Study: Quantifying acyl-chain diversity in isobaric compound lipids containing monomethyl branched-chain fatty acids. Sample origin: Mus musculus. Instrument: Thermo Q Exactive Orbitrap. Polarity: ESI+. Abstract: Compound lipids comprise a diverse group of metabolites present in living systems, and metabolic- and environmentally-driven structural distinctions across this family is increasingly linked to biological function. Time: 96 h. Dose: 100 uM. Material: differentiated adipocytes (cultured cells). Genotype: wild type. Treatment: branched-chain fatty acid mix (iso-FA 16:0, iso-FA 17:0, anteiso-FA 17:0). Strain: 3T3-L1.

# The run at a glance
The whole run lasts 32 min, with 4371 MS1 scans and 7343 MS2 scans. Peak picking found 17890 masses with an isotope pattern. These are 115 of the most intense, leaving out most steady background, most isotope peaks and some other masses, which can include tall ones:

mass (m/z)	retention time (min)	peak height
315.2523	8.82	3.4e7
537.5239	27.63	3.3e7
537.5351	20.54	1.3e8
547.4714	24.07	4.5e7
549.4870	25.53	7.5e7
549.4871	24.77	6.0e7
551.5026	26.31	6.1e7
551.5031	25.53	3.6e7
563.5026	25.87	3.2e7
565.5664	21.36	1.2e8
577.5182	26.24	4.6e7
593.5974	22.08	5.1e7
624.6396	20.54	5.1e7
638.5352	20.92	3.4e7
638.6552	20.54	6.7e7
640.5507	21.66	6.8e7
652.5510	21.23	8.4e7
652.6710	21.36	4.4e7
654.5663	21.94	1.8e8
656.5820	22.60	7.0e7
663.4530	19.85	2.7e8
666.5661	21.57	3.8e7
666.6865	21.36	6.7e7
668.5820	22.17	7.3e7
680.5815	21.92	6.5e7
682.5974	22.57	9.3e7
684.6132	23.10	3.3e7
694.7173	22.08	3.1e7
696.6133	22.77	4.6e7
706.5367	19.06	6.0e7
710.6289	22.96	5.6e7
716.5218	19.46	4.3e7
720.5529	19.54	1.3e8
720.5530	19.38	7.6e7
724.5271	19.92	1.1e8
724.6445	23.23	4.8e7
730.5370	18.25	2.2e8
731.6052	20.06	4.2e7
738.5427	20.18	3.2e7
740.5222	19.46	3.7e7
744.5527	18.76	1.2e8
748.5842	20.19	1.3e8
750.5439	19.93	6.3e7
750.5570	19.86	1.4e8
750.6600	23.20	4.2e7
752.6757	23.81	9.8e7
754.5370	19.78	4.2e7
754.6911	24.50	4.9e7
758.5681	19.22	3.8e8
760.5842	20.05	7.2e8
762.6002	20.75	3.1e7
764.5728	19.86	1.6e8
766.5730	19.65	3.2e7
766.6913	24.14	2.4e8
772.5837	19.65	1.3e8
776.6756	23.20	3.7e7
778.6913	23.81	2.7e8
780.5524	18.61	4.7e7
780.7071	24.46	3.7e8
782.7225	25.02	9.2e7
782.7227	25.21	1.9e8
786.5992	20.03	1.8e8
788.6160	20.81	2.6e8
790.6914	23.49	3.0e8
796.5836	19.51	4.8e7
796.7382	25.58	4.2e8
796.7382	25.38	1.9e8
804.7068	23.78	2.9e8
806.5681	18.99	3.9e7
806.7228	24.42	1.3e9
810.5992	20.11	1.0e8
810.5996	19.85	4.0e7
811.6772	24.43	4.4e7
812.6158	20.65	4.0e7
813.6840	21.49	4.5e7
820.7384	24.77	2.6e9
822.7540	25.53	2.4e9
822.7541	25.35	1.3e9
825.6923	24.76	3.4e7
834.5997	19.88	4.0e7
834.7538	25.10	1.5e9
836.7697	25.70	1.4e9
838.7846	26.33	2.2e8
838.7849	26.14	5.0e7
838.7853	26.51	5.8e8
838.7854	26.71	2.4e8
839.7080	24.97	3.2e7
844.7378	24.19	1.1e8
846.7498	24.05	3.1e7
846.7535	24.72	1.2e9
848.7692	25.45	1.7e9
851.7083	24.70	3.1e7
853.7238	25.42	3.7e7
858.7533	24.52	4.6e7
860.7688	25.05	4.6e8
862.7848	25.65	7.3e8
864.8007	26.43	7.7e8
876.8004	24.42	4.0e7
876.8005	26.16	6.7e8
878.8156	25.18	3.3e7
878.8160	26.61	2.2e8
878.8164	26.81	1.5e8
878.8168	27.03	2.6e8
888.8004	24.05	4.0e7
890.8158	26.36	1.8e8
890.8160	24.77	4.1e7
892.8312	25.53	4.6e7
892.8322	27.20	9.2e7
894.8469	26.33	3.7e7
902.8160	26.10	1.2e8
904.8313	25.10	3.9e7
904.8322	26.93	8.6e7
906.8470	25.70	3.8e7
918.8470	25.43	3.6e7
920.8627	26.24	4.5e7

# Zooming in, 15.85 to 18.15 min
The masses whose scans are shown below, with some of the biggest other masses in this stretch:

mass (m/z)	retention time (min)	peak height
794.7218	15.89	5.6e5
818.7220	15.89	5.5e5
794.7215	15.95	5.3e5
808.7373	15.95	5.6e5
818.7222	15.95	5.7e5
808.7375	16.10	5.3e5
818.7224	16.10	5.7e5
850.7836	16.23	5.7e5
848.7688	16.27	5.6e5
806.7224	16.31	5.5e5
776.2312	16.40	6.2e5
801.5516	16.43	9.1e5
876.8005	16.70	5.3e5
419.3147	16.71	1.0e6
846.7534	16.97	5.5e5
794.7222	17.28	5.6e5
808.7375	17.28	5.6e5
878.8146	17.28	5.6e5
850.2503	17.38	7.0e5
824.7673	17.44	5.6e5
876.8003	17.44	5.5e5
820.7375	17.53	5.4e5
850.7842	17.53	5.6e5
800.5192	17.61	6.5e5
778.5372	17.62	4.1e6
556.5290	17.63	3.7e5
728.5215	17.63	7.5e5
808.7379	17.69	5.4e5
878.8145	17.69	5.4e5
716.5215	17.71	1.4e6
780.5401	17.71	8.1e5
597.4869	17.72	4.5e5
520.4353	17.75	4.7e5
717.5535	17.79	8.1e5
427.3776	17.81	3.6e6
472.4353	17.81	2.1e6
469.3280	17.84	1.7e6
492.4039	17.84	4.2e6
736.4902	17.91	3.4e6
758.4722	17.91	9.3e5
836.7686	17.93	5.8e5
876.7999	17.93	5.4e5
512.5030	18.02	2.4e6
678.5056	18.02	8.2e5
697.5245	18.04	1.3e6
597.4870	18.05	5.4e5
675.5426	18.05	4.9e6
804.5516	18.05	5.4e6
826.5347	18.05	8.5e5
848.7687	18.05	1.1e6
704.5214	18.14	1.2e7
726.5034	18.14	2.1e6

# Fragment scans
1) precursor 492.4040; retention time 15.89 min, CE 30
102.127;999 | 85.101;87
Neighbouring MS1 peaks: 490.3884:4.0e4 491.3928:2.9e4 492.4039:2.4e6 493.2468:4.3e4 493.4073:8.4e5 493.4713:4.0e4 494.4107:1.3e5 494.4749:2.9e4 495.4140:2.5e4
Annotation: Best ion formula, uncertain: C30H54NO4+.
Peak assignments: 85.101 C6H13+

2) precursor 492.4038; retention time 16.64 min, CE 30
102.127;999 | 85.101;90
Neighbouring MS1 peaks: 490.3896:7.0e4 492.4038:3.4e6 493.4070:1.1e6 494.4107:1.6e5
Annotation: Best ion formula, uncertain: C30H54NO4+.
Peak assignments: 85.101 C6H13+

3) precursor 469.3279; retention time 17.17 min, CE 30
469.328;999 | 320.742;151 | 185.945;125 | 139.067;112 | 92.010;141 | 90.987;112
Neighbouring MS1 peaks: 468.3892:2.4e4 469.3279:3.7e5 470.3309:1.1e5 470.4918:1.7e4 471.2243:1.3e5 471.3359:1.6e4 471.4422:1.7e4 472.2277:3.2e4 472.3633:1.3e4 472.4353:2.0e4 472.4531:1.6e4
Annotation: Best ion formula, uncertain: C28H46NaO4+. Another ion of the same compound would help confirm this.

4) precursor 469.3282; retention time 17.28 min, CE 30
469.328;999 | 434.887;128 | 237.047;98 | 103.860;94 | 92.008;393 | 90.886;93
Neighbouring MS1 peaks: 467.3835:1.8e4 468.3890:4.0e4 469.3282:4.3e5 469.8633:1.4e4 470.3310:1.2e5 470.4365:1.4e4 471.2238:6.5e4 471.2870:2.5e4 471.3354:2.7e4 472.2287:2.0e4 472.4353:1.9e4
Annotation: Best ion formula, uncertain: C28H46NaO4+. Another ion of the same compound would help confirm this.

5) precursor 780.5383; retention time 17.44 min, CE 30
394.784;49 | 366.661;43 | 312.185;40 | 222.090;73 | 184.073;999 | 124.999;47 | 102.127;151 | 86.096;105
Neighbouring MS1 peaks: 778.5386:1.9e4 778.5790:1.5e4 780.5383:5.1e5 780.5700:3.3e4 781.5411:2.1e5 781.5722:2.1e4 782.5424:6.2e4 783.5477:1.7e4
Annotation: Small ions: 102.127 C6H16N+, 86.096 C5H12N+.

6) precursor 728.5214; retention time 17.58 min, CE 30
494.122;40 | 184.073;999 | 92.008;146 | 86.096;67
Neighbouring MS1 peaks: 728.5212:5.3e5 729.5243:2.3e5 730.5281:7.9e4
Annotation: [M+H]+ of PC 32:3, C40H74NO8P (rule-based lipid annotation). Sum composition; the individual chains are not resolved.
Peak assignments: 184.073 C5H15NO4P+; 86.096 C5H12N+

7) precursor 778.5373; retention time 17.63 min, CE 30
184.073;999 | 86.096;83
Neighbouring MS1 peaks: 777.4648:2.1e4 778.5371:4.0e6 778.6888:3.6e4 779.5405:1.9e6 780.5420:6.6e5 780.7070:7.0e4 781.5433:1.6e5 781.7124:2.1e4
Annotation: Lipid: PC 36:6 (C44H76NO8P, [M+H]+). Sum composition; the individual chains are not resolved.
Peak assignments: 184.073 C5H15NO4P+; 86.096 C5H12N+

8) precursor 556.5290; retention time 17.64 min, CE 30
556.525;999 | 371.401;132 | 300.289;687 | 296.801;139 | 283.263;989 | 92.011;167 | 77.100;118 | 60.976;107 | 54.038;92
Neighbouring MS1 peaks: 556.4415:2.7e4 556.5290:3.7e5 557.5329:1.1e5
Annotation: Ranked ion formulas (unconfirmed): C34H70NO4+ 0.85. Assuming C34H70NO4+: fragments: 300.289 C18H38NO2+, 283.263 C18H35O2+.

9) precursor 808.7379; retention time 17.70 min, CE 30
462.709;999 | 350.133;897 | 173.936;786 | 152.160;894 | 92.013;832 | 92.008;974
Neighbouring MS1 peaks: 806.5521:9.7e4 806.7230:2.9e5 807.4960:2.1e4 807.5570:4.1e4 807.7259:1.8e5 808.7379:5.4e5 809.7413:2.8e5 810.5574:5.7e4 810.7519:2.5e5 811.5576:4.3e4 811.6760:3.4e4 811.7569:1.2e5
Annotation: Best ion formula, uncertain: C50H98NO6+.

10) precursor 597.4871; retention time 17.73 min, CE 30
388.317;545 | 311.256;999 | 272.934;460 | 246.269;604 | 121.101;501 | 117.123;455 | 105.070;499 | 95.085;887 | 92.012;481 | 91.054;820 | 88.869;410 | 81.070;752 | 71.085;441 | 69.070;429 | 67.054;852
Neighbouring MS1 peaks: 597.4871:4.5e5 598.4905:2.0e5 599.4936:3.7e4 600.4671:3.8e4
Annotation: Ion formula C39H65O4+; adduct and structure open. A better scan would help confirm this.
Peak assignments: 121.101 C9H13+; 105.070 C8H9+; 95.085 C7H11+; 91.054 C7H7+; 81.070 C6H9+; 71.085 C5H11+; 69.070 C5H9+; 67.054 C5H7+

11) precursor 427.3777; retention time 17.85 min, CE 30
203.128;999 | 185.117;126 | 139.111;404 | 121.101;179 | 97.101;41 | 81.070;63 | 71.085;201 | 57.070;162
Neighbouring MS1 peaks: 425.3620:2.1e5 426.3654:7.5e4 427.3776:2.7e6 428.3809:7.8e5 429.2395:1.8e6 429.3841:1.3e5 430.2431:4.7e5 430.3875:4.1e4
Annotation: Likely formula C26H50O4 ([M+H]+, ion C26H51O4+). Likely class: Fatty Acyls.
Candidates for C26H50O4 [M+H]+, with the chance of each: bis (2ethylhexyl) sebacate, CCCCC(CC)COC(=O)CCCCCCCCC(=O)OCC(CC)CCCC, p=11%; Dioctyl sebacate, CCCCCCCCOC(=O)CCCCCCCCC(=O)OCCCCCCCC, p=8%; other, p=81%
Peak assignments: 203.128 C10H19O4+; 185.117 C10H17O3+; 139.111 C9H15O+; 121.101 C9H13+; 97.101 C7H13+; 81.070 C6H9+; 71.085 C5H11+; 57.070 C4H9+

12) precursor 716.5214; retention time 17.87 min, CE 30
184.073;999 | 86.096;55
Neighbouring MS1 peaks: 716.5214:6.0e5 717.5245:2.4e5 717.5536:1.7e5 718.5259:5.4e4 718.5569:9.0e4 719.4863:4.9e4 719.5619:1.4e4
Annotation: Ion formula C39H75NO8P+; adduct and structure open. Likely class: Glycerophospholipids.
Peak assignments: 184.073 C5H15NO4P+; 86.096 C5H12N+

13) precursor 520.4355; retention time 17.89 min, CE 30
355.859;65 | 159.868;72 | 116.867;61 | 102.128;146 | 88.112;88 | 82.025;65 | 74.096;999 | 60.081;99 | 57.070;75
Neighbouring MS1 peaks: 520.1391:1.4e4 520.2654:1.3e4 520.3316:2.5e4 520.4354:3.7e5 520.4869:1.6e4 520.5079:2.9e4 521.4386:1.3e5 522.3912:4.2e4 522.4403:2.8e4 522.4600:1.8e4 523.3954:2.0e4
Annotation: Best ion formula, uncertain: C32H58NO4+.
Peak assignments: 57.070 C4H9+

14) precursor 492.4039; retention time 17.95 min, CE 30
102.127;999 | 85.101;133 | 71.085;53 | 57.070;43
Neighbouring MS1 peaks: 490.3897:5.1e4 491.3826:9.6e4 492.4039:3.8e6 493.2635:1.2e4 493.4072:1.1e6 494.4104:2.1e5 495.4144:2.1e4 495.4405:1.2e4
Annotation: Best ion formula, uncertain: C30H54NO4+.
Peak assignments: 85.101 C6H13+; 71.085 C5H11+; 57.070 C4H9+

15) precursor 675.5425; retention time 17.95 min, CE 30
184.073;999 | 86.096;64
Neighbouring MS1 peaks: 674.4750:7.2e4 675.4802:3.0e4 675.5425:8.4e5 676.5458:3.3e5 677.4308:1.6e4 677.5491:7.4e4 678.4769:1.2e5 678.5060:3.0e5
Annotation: Lipid: SM 32:1;O2 (C37H75N2O6P, [M+H]+).
Peak assignments: 184.073 C5H15NO4P+; 86.096 C5H12N+

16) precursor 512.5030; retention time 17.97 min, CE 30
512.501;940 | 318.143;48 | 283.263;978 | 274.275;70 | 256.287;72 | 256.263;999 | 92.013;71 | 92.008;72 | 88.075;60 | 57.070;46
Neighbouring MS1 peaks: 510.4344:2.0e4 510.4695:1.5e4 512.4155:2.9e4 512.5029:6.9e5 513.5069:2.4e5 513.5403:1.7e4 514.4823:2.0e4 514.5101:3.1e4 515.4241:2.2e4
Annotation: Ion formula C32H66NO3+; adduct and structure open.
Peak assignments: 512.501 C32H66NO3+ precursor; 283.263 C18H35O2+; 256.263 C16H34NO+; 88.075 C4H10NO+; 57.070 C4H9+

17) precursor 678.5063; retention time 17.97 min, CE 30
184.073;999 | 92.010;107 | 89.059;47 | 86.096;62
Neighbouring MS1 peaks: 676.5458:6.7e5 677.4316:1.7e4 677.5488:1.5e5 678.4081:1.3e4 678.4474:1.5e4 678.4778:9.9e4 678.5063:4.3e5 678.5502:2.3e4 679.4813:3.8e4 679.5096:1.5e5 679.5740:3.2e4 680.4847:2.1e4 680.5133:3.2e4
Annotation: [M+H]+ of PC 28:0, C36H72NO8P (rule-based lipid annotation).
Peak assignments: 184.073 C5H15NO4P+; 86.096 C5H12N+

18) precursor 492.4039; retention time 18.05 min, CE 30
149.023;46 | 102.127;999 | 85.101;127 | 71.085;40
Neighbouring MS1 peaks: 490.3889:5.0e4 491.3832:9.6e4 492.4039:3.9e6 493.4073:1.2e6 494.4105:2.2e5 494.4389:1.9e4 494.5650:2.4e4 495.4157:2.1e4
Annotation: Best ion formula, uncertain: C30H54NO4+.
Peak assignments: 149.023 C8H5O3+; 85.101 C6H13+; 71.085 C5H11+

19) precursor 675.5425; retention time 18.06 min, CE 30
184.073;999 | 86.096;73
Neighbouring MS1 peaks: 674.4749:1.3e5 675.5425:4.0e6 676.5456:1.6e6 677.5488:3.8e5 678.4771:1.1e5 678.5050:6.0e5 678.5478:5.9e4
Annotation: Fragments are those of a sphingomyelin. Mass fits SM 32:1;O2, C37H75N2O6P, as [M+H]+.
Peak assignments: 184.073 C5H15NO4P+; 86.096 C5H12N+

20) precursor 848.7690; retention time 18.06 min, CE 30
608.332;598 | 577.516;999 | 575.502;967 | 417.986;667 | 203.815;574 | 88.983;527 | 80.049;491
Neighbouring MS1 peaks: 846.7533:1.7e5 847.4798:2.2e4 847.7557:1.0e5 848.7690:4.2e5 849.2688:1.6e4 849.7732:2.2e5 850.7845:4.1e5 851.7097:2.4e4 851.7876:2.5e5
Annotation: Ion formula C53H102NO6+; adduct and structure open. Likely class: Glycerolipids.
Peak assignments: 577.516 C37H69O4+; 575.502 C37H67O4+

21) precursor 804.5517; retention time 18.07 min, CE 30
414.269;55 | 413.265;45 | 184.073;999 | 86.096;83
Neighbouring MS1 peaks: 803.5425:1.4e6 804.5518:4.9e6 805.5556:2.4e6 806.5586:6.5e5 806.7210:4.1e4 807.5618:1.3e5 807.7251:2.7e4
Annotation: Lipid: PC 38:7 (C46H78NO8P, [M+H]+). Only the total of carbons and double bonds is known.
Peak assignments: 413.265 C19H42O7P+; 184.073 C5H15NO4P+; 86.096 C5H12N+

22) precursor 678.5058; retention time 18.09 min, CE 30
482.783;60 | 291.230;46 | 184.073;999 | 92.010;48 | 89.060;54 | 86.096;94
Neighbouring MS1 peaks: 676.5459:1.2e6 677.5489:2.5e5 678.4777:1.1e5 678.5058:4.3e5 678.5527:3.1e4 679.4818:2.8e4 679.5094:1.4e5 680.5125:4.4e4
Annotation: Level 3: PC 28:0 | C36H72NO8P | [M+H]+.
Peak assignments: 184.073 C5H15NO4P+; 86.096 C5H12N+

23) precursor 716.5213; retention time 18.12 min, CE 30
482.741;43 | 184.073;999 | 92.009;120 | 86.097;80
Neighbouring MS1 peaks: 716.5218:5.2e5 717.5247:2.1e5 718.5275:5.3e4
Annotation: Ion formula C39H75NO8P+; adduct and structure open. Likely class: Glycerophospholipids.
Peak assignments: 184.073 C5H15NO4P+; 86.097 C5H12N+

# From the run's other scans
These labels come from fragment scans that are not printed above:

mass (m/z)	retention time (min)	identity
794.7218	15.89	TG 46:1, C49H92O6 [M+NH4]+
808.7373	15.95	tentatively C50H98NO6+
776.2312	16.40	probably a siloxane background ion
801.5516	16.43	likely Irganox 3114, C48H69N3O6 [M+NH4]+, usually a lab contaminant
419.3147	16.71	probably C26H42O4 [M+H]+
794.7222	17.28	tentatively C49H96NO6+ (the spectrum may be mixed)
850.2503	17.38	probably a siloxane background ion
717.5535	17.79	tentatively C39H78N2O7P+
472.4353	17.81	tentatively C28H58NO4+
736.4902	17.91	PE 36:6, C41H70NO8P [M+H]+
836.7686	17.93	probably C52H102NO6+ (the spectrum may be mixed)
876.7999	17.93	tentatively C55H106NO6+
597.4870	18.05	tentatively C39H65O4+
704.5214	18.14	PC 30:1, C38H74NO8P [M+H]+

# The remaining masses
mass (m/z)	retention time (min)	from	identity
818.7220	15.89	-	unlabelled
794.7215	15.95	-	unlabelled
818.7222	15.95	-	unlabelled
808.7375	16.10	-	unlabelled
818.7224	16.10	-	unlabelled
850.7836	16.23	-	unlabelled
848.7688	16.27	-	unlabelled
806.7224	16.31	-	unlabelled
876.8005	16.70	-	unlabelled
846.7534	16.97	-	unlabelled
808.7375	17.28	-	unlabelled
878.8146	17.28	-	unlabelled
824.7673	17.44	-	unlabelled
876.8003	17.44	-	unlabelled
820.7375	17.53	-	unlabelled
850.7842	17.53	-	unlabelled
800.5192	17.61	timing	probably [M+Na]+ of the molecule that gives 778.5372 (PC 36:6)
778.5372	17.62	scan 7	PC 36:6, C44H76NO8P [M+H]+
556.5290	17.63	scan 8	unlabelled
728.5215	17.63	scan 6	PC 32:3, C40H74NO8P [M+H]+
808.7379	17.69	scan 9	tentatively C50H98NO6+
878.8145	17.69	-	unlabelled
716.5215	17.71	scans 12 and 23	C39H75NO8P+
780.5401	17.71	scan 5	unlabelled
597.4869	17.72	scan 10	probably C39H65O4+
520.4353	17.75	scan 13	tentatively C32H58NO4+
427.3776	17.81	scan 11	probably C26H50O4 [M+H]+
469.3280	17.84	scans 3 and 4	tentatively C28H46NaO4+
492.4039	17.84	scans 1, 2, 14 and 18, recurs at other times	tentatively C30H54NO4+ (perhaps background, or a peak's tail)
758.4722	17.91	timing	probably [M+Na]+ of the molecule that gives 736.4902 (PE 36:6)
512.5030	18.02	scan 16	C32H66NO3+
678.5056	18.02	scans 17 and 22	PC 28:0, C36H72NO8P [M+H]+
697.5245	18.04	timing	probably [M+Na]+ of the molecule that gives 675.5426 (SM 32:1;O2)
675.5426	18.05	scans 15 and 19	SM 32:1;O2, C37H75N2O6P [M+H]+
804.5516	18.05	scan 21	PC 38:7, C46H78NO8P [M+H]+
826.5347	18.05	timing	probably [M+Na]+ of the molecule that gives 804.5516 (PC 38:7)
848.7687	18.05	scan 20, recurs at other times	C53H102NO6+ (perhaps background, or a peak's tail)
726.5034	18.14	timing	probably [M+Na]+ of the molecule that gives 704.5214 (PC 30:1)

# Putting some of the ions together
- At 17.62 min, 2 masses probably come from one molecule, PC 36:6 (C44H76NO8P): 778.5372 [M+H]+ and 800.5192 [M+Na]+.
- At 17.91 min, 2 masses probably come from one molecule, PE 36:6 (C41H70NO8P): 736.4902 [M+H]+ and 758.4722 [M+Na]+.
- At 18.05 min, 2 masses probably come from one molecule, PC 38:7 (C46H78NO8P): 804.5516 [M+H]+ and 826.5347 [M+Na]+.
- At 18.05 min, 2 masses probably come from one molecule, SM 32:1;O2 (C37H75N2O6P): 675.5426 [M+H]+ and 697.5245 [M+Na]+.
- At 18.14 min, 2 masses probably come from one molecule, PC 30:1 (C38H74NO8P): 704.5214 [M+H]+ and 726.5034 [M+Na]+.